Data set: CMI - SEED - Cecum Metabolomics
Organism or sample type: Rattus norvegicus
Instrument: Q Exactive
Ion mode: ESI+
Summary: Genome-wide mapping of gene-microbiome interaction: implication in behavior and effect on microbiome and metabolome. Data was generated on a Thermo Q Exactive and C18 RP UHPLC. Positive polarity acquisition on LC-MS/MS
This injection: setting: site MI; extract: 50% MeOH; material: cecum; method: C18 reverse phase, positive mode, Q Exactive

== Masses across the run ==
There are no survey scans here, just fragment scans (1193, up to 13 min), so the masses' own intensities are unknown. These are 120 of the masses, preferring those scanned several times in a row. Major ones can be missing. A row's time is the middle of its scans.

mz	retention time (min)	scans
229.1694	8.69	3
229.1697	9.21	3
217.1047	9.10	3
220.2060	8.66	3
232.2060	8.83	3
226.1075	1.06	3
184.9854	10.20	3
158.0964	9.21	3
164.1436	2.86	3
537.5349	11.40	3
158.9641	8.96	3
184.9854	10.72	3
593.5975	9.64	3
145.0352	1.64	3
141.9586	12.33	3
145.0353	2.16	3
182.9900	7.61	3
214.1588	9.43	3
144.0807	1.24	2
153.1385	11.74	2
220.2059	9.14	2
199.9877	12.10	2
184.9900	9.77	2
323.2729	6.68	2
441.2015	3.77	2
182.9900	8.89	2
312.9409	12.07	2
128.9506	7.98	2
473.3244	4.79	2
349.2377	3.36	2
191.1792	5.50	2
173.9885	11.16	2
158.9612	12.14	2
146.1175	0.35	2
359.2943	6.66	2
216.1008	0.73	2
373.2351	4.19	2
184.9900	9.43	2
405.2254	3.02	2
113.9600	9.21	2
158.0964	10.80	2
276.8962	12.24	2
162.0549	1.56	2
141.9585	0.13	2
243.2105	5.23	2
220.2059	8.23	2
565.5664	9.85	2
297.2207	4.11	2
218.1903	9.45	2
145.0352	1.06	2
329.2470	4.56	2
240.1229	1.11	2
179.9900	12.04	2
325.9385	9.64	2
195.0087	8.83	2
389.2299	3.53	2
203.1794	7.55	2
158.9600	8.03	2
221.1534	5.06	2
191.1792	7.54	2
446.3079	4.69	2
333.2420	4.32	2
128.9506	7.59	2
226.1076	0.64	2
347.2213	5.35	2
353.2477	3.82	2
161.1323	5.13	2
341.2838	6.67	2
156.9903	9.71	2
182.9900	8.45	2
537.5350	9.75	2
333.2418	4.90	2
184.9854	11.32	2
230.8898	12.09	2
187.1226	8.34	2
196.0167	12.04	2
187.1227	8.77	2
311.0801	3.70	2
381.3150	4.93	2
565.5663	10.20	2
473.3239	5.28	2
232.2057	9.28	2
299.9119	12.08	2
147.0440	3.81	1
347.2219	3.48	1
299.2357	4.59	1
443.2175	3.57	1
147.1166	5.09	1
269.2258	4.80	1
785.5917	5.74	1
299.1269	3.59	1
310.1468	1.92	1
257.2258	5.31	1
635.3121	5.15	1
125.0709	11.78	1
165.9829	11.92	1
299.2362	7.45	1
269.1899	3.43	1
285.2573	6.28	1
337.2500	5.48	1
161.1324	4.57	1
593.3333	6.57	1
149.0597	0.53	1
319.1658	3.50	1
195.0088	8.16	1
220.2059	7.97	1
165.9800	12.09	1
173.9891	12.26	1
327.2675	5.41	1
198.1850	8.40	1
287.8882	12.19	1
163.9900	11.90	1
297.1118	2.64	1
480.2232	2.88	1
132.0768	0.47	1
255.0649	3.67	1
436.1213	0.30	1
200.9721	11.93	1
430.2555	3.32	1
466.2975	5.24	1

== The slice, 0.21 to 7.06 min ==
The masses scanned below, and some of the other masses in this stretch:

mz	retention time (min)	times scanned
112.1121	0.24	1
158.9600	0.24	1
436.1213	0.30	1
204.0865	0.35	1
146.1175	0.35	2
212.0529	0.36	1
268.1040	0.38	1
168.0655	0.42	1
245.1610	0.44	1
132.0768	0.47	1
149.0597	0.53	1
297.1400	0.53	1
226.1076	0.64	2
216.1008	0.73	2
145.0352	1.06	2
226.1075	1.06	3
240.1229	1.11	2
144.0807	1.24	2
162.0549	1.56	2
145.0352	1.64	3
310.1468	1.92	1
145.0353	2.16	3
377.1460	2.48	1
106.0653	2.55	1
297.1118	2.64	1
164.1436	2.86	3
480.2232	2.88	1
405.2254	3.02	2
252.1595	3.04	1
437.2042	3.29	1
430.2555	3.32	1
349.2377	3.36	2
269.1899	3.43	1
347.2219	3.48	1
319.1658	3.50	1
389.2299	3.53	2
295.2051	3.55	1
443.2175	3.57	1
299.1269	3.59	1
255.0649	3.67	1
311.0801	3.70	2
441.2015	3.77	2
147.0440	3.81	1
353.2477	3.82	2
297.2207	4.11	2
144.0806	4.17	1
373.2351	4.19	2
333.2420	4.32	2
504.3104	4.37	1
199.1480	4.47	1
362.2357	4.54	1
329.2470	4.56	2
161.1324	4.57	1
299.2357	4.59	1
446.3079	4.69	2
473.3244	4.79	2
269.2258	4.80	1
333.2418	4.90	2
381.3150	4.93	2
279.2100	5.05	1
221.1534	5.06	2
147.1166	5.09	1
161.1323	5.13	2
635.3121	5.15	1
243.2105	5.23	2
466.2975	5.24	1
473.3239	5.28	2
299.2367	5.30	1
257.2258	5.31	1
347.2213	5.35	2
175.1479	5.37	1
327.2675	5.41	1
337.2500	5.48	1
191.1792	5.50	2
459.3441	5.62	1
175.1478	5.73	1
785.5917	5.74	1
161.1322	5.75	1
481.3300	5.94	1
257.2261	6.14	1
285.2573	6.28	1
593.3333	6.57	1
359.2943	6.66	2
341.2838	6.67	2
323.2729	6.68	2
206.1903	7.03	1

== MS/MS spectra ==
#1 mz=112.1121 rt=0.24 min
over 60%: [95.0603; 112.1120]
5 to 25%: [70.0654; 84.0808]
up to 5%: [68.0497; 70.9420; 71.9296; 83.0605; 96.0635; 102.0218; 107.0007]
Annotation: C7H14N+; most likely C7H13N as [M+H]+. No structure assigned.

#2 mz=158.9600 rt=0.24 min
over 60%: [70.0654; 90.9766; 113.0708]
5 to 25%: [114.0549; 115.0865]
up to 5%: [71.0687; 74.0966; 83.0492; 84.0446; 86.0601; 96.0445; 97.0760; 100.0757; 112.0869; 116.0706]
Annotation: Likely inorganic or metal-containing ion. A better scan would help confirm this. Confidence 0.78.

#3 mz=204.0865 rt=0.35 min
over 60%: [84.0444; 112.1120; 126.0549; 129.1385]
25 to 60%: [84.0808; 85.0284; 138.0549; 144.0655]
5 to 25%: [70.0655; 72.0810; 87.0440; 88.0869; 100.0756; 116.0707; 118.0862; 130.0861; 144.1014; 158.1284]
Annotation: Best ion formula, uncertain: C8H14NO5+. Confidence 0.62.
Peak formulas, by exact mass:
70.0655 = C4H8N+ (C4H6O5 lost)
72.0810 = C4H10N+ (C4H4O5 lost)
84.0444 = C4H6NO+ (C4H8O4 lost)
84.0808 = C5H10N+ (C3H4O5 lost)
85.0284 = C4H5O2+ (C4H9NO3 lost)
87.0440 = C4H7O2+ (C4H7NO3 lost)
100.0756 = C5H10NO+ (C3H4O4 lost)
116.0707 = C5H10NO2+ (C3H4O3 lost)
118.0862 = C5H12NO2+ (C3H2O3 lost)
126.0549 = C6H8NO2+ (C2H6O3 lost)
130.0861 = C6H12NO2+ (C2H2O3 lost)
138.0549 = C7H8NO2+
144.0655 = C6H10NO3+ (C2H4O2 lost)
Structure candidates, most likely first:
11% CC(=O)NC1C2OCC(O2)C(O)C1O as [M+H]+
9% N-acetylglucosamine, CC(=O)NC1C(O)OC(CO)C(O)C1O as [M+H-H2O]+
4% N-Acetyl-glucopyranosylamine, CC(=O)NC1OC(CO)C(O)C(O)C1O as [M+H-H2O]+
76% something else

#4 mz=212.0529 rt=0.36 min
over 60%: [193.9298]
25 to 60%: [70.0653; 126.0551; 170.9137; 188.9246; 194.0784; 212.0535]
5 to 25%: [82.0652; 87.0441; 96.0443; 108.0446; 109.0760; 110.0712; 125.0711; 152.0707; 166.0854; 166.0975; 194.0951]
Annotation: Best ion formula, uncertain: C7H11NNaO5+. This ion alone may not settle the call.

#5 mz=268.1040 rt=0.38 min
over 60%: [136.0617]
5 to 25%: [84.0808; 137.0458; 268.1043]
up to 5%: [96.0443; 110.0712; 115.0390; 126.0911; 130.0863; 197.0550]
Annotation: [M+H]+ of C10H13N5O4, probably Adenosine, Nc1ncnc2c1ncn2C1OC(CO)C(O)C1O. Confidence 0.71.
Peak formulas, by exact mass:
84.0808 = C5H10N+ (C5H4N4O4 lost)
110.0712 = C5H8N3+ (C5H6N2O4 lost)
130.0863 = C6H12NO2+ (C4H2N4O2 lost)
136.0617 = C5H6N5+ protonated adenine
137.0458 = C5H5N4O+ (C5H9NO3 lost)
268.1043 = C10H14N5O4+ (precursor)
Structure candidates for C10H13N5O4 [M+H]+, most likely first:
71% Adenosine, Nc1ncnc2c1ncn2C1OC(CO)C(O)C1O
29% something else

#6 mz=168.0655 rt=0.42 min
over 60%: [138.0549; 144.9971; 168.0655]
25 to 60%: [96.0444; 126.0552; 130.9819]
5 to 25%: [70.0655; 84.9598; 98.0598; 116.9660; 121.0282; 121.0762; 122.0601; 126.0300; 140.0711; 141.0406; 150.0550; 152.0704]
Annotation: Ion formula C8H10NO3+; adduct and structure open. Confidence 1.00.
Peak formulas, by exact mass:
70.0655 = C4H8N+ (C4H2O3 lost)
96.0444 = C5H6NO+ (C3H4O2 lost)
98.0598 = C5H8NO+ (C3H2O2 lost)
121.0282 = C7H5O2+ (CH5NO lost)
122.0601 = C7H8NO+ (CH2O2 lost)
126.0552 = C6H8NO2+ (C2H2O lost)
138.0549 = C7H8NO2+ (CH2O lost)
140.0711 = C7H10NO2+ (CO lost)
150.0550 = C8H8NO2+ (H2O lost)
168.0655 = C8H10NO3+ (precursor)

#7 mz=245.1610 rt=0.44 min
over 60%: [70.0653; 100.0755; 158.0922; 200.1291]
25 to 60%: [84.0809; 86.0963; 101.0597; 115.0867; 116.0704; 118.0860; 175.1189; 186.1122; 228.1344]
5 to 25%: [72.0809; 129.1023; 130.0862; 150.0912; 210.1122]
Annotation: Losses from the precursor: NH3 to 228.1344. Fragments with one fitting formula: 158.0922 C6H12N3O2+, 150.0912 C9H12NO+, 130.0862 C6H12NO2+, 129.1023 C6H13N2O+, 118.0860 C5H12NO2+, 116.0704 C5H10NO2+, 115.0867 C5H11N2O+, 100.0755 C5H10NO+, 86.0963 C5H12N+, 84.0809 C5H10N+, 72.0809 C4H10N+, 70.0653 C4H8N+.

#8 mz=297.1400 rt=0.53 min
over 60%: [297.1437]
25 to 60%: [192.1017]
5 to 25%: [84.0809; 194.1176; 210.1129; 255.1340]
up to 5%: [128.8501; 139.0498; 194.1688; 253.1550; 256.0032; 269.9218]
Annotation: Fragments with one fitting formula: 84.0809 C5H10N+.

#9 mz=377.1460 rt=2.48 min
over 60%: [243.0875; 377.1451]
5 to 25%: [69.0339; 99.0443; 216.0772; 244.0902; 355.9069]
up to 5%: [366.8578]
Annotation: [M+H]+ of C17H20N4O6, probably Riboflavin, Cc1cc2nc3c(=O)[nH]c(=O)nc-3n(CC(O)C(O)C(O)CO)c2cc1C. Confidence 0.90. Class: Pteridines and derivatives.
Peak formulas, by exact mass:
69.0339 = C4H5O+
99.0443 = C5H7O2+
216.0772 = C11H10N3O2+ (C6H11NO4 lost)
243.0875 = C12H11N4O2+ (*n1c2nc(=O)[nH]c(=O)c-2nc2cc(C)c(C)cc21)
377.1451 = C17H21N4O6+ (precursor)
Structure candidates for C17H20N4O6 [M+H]+, most likely first:
90% Riboflavin, Cc1cc2nc3c(=O)[nH]c(=O)nc-3n(CC(O)C(O)C(O)CO)c2cc1C
10% something else

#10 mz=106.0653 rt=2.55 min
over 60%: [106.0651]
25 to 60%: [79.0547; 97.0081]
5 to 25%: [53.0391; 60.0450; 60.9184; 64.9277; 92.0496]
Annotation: Ion formula C7H8N+; adduct and structure open.

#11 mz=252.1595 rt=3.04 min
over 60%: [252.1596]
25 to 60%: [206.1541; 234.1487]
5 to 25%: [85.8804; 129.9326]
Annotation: C14H22NO3+; most likely C14H21NO3 as [M+H]+. No structure assigned. Confidence 0.76.
Peak formulas, by exact mass:
206.1541 = C13H20NO+ (CH2O2 lost)
234.1487 = C14H20NO2+ (H2O lost)
252.1596 = C14H22NO3+ (precursor)

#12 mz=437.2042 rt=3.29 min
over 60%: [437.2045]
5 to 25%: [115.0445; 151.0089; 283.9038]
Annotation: Ion formula C23H30N2NaO5+; adduct and structure open. This ion alone may not settle the call.

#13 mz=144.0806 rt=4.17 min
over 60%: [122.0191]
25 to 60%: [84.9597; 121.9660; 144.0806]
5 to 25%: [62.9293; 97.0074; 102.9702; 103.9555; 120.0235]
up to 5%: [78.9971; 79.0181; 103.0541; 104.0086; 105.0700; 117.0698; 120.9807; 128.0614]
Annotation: Best ion formula, uncertain: C10H10N+. The call may need more than this one scan. Some main peaks are unassigned, so the spectrum may be mixed.

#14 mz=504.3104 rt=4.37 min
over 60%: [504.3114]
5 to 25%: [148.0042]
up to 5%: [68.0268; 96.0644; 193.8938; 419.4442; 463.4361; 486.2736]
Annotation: Best ion formula, uncertain: C27H47NNaO4S+. This ion alone may not settle the call.

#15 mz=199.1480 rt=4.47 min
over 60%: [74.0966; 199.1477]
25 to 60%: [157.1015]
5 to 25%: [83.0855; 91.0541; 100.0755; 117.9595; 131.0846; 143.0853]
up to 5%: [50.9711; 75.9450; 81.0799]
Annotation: Best ion formula, uncertain: C15H19+.

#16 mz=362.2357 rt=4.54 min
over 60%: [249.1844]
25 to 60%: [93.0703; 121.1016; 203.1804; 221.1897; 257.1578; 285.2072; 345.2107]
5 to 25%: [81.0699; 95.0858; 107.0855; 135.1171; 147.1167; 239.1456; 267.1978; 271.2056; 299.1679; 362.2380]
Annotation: Best ion formula, uncertain: C18H36NO4S+. Confidence 0.78.
Peak formulas, by exact mass:
81.0699 = C6H9+
93.0703 = C7H9+
95.0858 = C7H11+
107.0855 = C8H11+
121.1016 = C9H13+
135.1171 = C10H15+
147.1167 = C11H15+
221.1897 = C15H25O+
249.1844 = C16H25O2+
257.1578 = C14H25O2S+ (C4H11NO2 lost)
299.1679 = C16H27O3S+
362.2380 = C18H36NO4S+ (precursor)

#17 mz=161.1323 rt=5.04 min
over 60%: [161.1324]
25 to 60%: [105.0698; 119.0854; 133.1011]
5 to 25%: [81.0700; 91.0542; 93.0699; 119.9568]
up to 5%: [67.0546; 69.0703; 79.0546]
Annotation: Ion formula C12H17+; adduct and structure open. Confidence 0.99.
Peak formulas, by exact mass:
67.0546 = C5H7+ (C7H10 lost)
69.0703 = C5H9+ (C7H8 lost)
79.0546 = C6H7+ (C6H10 lost)
81.0700 = C6H9+ (C6H8 lost)
91.0542 = C7H7+ (C5H10 lost)
93.0699 = C7H9+ (C5H8 lost)
105.0698 = C8H9+ (C4H8 lost)
119.0854 = C9H11+ (C3H6 lost)
133.1011 = C10H13+ (C2H4 lost)
161.1324 = C12H17+ (precursor)

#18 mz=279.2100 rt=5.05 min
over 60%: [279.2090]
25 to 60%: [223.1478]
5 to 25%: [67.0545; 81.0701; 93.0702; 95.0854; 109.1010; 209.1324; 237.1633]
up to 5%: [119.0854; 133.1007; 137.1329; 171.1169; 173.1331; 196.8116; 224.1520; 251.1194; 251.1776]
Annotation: Best ion formula, uncertain: C21H27+. This ion alone may not settle the call. Confidence 0.80.
Peak formulas, by exact mass:
67.0545 = C5H7+
81.0701 = C6H9+ (C15H18 lost)
93.0702 = C7H9+ (C14H18 lost)
95.0854 = C7H11+ (C14H16 lost)
109.1010 = C8H13+ (C13H14 lost)
119.0854 = C9H11+ (C12H16 lost)
133.1007 = C10H13+ (C11H14 lost)
137.1329 = C10H17+ (C11H10 lost)
171.1169 = C13H15+ (C8H12 lost)
173.1331 = C13H17+ (C8H10 lost)
209.1324 = C16H17+ (C5H10 lost)
223.1478 = C17H19+ (C4H8 lost)
237.1633 = C18H21+ (C3H6 lost)
279.2090 = C21H27+ (precursor)

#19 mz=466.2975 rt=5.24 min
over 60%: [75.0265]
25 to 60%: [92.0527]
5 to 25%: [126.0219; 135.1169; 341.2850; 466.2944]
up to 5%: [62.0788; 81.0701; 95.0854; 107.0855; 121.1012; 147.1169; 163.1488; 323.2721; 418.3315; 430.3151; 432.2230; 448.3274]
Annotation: Best ion formula, uncertain: C26H44NO4S+. Confidence 0.62.
Peak formulas, by exact mass:
75.0265 = C3H7S+
81.0701 = C6H9+
92.0527 = C3H10NS+
95.0854 = C7H11+
121.1012 = C9H13+
126.0219 = C2H8NO3S+
135.1169 = C10H15+
418.3315 = C26H44NO3+ (OS lost)
466.2944 = C26H44NO4S+ (precursor)

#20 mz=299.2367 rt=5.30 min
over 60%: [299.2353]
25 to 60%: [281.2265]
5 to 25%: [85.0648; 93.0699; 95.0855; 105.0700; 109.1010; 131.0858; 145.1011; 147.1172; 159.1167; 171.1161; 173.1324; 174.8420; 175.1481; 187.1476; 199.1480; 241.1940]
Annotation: [M+H-H2O]+ of C21H32O2; best candidate, uncertain: 5beta-pregnan-3,20-dione, CC(=O)C1CCC2C3CCC4CC(=O)CCC4(C)C3CCC12C. Confidence 0.54.
Peak formulas, by exact mass:
85.0648 = C5H9O+
93.0699 = C7H9+
95.0855 = C7H11+
105.0700 = C8H9+ (C13H22O lost)
109.1010 = C8H13+ (C13H18O lost)
131.0858 = C10H11+ (C11H20O lost)
145.1011 = C11H13+ (C10H18O lost)
147.1172 = C11H15+ (C10H16O lost)
159.1167 = C12H15+ (C9H16O lost)
171.1161 = C13H15+ (C8H16O lost)
173.1324 = C13H17+ (C8H14O lost)
175.1481 = C13H19+ (C8H12O lost)
187.1476 = C14H19+ (C7H12O lost)
199.1480 = C15H19+ (C6H12O lost)
241.1940 = C18H25+ (C3H6O lost)
281.2265 = C21H29+ (H2O lost)
299.2353 = C21H31O+ (precursor)
Structure candidates for C21H32O2 [M+H-H2O]+, most likely first:
54% 5beta-pregnan-3,20-dione, CC(=O)C1CCC2C3CCC4CC(=O)CCC4(C)C3CCC12C
46% something else

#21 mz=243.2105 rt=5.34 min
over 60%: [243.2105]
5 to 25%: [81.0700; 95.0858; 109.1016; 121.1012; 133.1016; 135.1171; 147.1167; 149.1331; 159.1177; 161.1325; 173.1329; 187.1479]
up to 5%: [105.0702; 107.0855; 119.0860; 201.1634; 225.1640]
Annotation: Ion formula C18H27+; adduct and structure open. Confidence 1.00.
Peak formulas, by exact mass:
81.0700 = C6H9+ (C12H18 lost)
95.0858 = C7H11+ (C11H16 lost)
105.0702 = C8H9+ (C10H18 lost)
107.0855 = C8H11+ (C10H16 lost)
109.1016 = C8H13+ (C10H14 lost)
119.0860 = C9H11+ (C9H16 lost)
121.1012 = C9H13+ (C9H14 lost)
133.1016 = C10H13+ (C8H14 lost)
135.1171 = C10H15+ (C8H12 lost)
147.1167 = C11H15+ (C7H12 lost)
149.1331 = C11H17+ (C7H10 lost)
159.1177 = C12H15+ (C6H12 lost)
161.1325 = C12H17+ (C6H10 lost)
173.1329 = C13H17+ (C5H10 lost)
187.1479 = C14H19+ (C4H8 lost)
201.1634 = C15H21+ (C3H6 lost)
243.2105 = C18H27+ (precursor)

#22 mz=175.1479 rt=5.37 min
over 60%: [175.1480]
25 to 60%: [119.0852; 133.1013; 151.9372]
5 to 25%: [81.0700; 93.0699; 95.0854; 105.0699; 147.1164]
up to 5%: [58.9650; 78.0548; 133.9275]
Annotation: Ion formula C13H19+; adduct and structure open. Confidence 1.00.
Peak formulas, by exact mass:
81.0700 = C6H9+ (C7H10 lost)
93.0699 = C7H9+ (C6H10 lost)
95.0854 = C7H11+ (C6H8 lost)
105.0699 = C8H9+ (C5H10 lost)
119.0852 = C9H11+ (C4H8 lost)
133.1013 = C10H13+ (C3H6 lost)
147.1164 = C11H15+ (C2H4 lost)
175.1480 = C13H19+ (precursor)

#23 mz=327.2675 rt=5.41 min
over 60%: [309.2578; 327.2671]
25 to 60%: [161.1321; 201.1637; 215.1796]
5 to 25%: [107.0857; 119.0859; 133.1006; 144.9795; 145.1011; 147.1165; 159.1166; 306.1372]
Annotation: Ion formula C23H35O+; adduct and structure open. Confidence 0.98. Class: Steroids and steroid derivatives.
Peak formulas, by exact mass:
107.0857 = C8H11+
119.0859 = C9H11+
133.1006 = C10H13+ (C13H22O lost)
145.1011 = C11H13+ (C12H22O lost)
147.1165 = C11H15+ (C12H20O lost)
159.1166 = C12H15+ (C11H20O lost)
161.1321 = C12H17+ (C11H18O lost)
201.1637 = C15H21+ (C8H14O lost)
215.1796 = C16H23+ (C7H12O lost)
309.2578 = C23H33+ (H2O lost)
327.2671 = C23H35O+ (precursor)

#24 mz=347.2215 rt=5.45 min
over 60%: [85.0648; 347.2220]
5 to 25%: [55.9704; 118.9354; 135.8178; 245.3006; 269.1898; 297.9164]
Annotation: Ion formula C21H31O4+; adduct and structure open. Confidence 0.95.
Peak formulas, by exact mass:
85.0648 = C5H9O+
269.1898 = C19H25O+ (C2H6O3 lost)
347.2220 = C21H31O4+ (precursor)
Structure candidates for C21H30O4 [M+H]+, most likely first:
11% 6beta,11alpha-Dihydroxyprogesterone, CC(=O)C1CCC2C3CC(O)C4=CC(=O)CCC4(C)C3C(O)CC12C
3% OCCC12CCC(c3ccc(COC4CCCCO4)cc3)(CC1)OC2
86% something else

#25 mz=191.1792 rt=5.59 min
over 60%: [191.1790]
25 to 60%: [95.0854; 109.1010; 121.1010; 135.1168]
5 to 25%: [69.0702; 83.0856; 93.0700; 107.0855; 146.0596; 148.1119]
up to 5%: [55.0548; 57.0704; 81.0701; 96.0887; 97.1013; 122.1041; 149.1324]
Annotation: Ion formula C14H23+; adduct and structure open. Confidence 1.00.
Peak formulas, by exact mass:
55.0548 = C4H7+ (C10H16 lost)
57.0704 = C4H9+ (C10H14 lost)
69.0702 = C5H9+ (C9H14 lost)
81.0701 = C6H9+ (C8H14 lost)
83.0856 = C6H11+ (C8H12 lost)
93.0700 = C7H9+ (C7H14 lost)
95.0854 = C7H11+ (C7H12 lost)
97.1013 = C7H13+ (C7H10 lost)
107.0855 = C8H11+ (C6H12 lost)
109.1010 = C8H13+ (C6H10 lost)
121.1010 = C9H13+ (C5H10 lost)
135.1168 = C10H15+ (C4H8 lost)
149.1324 = C11H17+ (C3H6 lost)
191.1790 = C14H23+ (precursor)

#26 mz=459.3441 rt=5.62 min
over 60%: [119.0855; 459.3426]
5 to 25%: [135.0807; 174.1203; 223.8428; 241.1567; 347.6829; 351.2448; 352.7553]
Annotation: Fragments with one fitting formula: 135.0807 C9H11O+, 119.0855 C9H11+.

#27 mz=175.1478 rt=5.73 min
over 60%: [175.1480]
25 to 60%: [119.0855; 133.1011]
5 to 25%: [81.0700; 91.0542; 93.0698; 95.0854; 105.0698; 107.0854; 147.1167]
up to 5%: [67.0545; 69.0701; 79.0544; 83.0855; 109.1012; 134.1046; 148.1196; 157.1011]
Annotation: Ion formula C13H19+; adduct and structure open. Confidence 1.00.
Peak formulas, by exact mass:
67.0545 = C5H7+ (C8H12 lost)
69.0701 = C5H9+ (C8H10 lost)
79.0544 = C6H7+ (C7H12 lost)
81.0700 = C6H9+ (C7H10 lost)
91.0542 = C7H7+ (C6H12 lost)
93.0698 = C7H9+ (C6H10 lost)
95.0854 = C7H11+ (C6H8 lost)
105.0698 = C8H9+ (C5H10 lost)
107.0854 = C8H11+ (C5H8 lost)
109.1012 = C8H13+ (C5H6 lost)
119.0855 = C9H11+ (C4H8 lost)
133.1011 = C10H13+ (C3H6 lost)
147.1167 = C11H15+ (C2H4 lost)
175.1480 = C13H19+ (precursor)
Structure candidates for C13H20O [M+H-H2O]+, most likely first:
12% 2,5,5-trimethyl-1,3,6,7-tetrahydronaphthalen-2-ol, CC1(O)CC=C2C(=CCCC2(C)C)C1
3% CC1=CC2=CC(O)CC(C)(C)C2CC1 (in silico)
85% something else

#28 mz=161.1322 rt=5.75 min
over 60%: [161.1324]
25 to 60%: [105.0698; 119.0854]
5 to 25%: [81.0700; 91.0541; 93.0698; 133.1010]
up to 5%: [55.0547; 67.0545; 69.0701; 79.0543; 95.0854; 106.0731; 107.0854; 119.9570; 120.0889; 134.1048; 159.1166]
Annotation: Ion formula C12H17+; adduct and structure open. Confidence 0.99.
Peak formulas, by exact mass:
67.0545 = C5H7+ (C7H10 lost)
69.0701 = C5H9+ (C7H8 lost)
79.0543 = C6H7+ (C6H10 lost)
81.0700 = C6H9+ (C6H8 lost)
91.0541 = C7H7+ (C5H10 lost)
93.0698 = C7H9+ (C5H8 lost)
95.0854 = C7H11+ (C5H6 lost)
105.0698 = C8H9+ (C4H8 lost)
119.0854 = C9H11+ (C3H6 lost)
133.1010 = C10H13+ (C2H4 lost)
161.1324 = C12H17+ (precursor)

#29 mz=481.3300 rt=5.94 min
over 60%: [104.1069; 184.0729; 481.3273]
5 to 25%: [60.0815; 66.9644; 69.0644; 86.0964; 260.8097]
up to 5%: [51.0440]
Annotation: Fragments with one fitting formula: 104.1069 C5H14NO+, 86.0964 C5H12N+.

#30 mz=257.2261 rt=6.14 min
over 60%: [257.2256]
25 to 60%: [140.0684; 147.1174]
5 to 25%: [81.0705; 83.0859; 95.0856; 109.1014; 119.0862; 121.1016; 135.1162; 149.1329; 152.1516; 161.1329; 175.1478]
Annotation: Ion formula C19H29+; adduct and structure open. Confidence 1.00.
Peak formulas, by exact mass:
81.0705 = C6H9+ (C13H20 lost)
83.0859 = C6H11+ (C13H18 lost)
95.0856 = C7H11+ (C12H18 lost)
109.1014 = C8H13+ (C11H16 lost)
119.0862 = C9H11+ (C10H18 lost)
121.1016 = C9H13+ (C10H16 lost)
135.1162 = C10H15+ (C9H14 lost)
147.1174 = C11H15+ (C8H14 lost)
149.1329 = C11H17+ (C8H12 lost)
161.1329 = C12H17+ (C7H12 lost)
175.1478 = C13H19+ (C6H10 lost)
257.2256 = C19H29+ (precursor)

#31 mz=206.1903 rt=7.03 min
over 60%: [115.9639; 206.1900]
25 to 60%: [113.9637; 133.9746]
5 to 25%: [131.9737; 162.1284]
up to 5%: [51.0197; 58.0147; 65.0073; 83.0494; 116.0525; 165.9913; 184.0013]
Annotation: Best ion formula, uncertain: C14H24N+. This ion alone may not settle the call. Some main peaks are unassigned, so the spectrum may be mixed.

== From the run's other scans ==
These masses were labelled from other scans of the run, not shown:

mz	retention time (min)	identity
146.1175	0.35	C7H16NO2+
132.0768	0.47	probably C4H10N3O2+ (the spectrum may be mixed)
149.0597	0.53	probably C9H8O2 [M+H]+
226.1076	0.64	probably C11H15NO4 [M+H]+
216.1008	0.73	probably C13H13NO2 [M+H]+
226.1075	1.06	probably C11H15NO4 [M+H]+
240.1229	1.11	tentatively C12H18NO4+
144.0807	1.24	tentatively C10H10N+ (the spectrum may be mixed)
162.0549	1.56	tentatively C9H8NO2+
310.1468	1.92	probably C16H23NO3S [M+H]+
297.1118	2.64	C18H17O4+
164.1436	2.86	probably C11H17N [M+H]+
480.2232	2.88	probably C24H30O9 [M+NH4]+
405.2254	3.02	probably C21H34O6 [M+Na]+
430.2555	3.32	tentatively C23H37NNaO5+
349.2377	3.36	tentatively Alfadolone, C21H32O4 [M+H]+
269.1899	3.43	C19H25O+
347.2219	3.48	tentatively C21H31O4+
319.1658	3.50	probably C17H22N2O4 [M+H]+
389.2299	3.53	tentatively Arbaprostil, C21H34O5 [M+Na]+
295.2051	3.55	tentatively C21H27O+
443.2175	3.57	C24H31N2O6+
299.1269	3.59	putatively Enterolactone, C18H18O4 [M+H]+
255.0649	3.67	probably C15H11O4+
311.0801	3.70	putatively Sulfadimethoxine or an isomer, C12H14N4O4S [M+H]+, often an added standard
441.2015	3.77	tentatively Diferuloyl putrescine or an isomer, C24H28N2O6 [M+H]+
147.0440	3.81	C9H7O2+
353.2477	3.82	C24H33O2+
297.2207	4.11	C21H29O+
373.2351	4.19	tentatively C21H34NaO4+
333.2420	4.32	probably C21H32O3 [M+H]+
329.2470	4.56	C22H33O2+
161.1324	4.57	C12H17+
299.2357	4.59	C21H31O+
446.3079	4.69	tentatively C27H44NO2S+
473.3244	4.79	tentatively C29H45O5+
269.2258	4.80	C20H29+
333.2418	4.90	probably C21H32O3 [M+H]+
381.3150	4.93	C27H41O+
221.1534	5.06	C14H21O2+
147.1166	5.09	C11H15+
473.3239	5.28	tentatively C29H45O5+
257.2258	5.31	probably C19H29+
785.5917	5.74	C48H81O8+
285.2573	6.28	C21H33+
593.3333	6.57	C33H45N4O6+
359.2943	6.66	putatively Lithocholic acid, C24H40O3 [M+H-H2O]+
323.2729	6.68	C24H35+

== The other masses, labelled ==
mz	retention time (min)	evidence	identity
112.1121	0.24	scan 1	probably C7H13N [M+H]+
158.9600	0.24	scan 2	probably an inorganic or metal-containing ion
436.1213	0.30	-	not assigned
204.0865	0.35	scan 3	tentatively C8H14NO5+
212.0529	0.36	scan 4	tentatively C7H11NNaO5+
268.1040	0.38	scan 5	likely Adenosine, C10H13N5O4 [M+H]+
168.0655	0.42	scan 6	C8H10NO3+
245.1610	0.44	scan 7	not assigned
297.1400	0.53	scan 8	not assigned
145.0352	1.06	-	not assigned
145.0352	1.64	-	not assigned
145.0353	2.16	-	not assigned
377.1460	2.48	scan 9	likely Riboflavin, C17H20N4O6 [M+H]+
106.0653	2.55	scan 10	probably C7H8N+
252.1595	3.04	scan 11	probably C14H21NO3 [M+H]+
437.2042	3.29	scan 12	probably C23H30N2NaO5+
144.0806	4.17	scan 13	tentatively C10H10N+ (the spectrum may be mixed)
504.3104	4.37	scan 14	tentatively C27H47NNaO4S+
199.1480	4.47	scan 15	tentatively C15H19+
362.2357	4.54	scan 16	tentatively C18H36NO4S+
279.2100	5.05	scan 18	tentatively C21H27+
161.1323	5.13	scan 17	C12H17+
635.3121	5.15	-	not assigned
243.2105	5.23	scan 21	C18H27+
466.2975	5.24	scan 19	tentatively C26H44NO4S+
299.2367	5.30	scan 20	tentatively 5beta-pregnan-3,20-dione, C21H32O2 [M+H-H2O]+
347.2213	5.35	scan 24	C21H31O4+
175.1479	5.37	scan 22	C13H19+
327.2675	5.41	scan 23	C23H35O+
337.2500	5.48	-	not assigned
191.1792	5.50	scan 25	C14H23+
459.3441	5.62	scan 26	not assigned
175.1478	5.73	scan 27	C13H19+
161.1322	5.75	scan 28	C12H17+
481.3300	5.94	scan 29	not assigned
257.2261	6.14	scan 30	C19H29+
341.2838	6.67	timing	probably [M+H-2H2O]+ of the molecule that gives 359.2943 (putatively Lithocholic acid)
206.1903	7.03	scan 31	tentatively C14H24N+ (the spectrum may be mixed)

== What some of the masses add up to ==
- At 6.66 min, 2 masses probably come from one molecule, putatively Lithocholic acid (C24H40O3): 359.2943 [M+H-H2O]+ and 341.2838 [M+H-2H2O]+.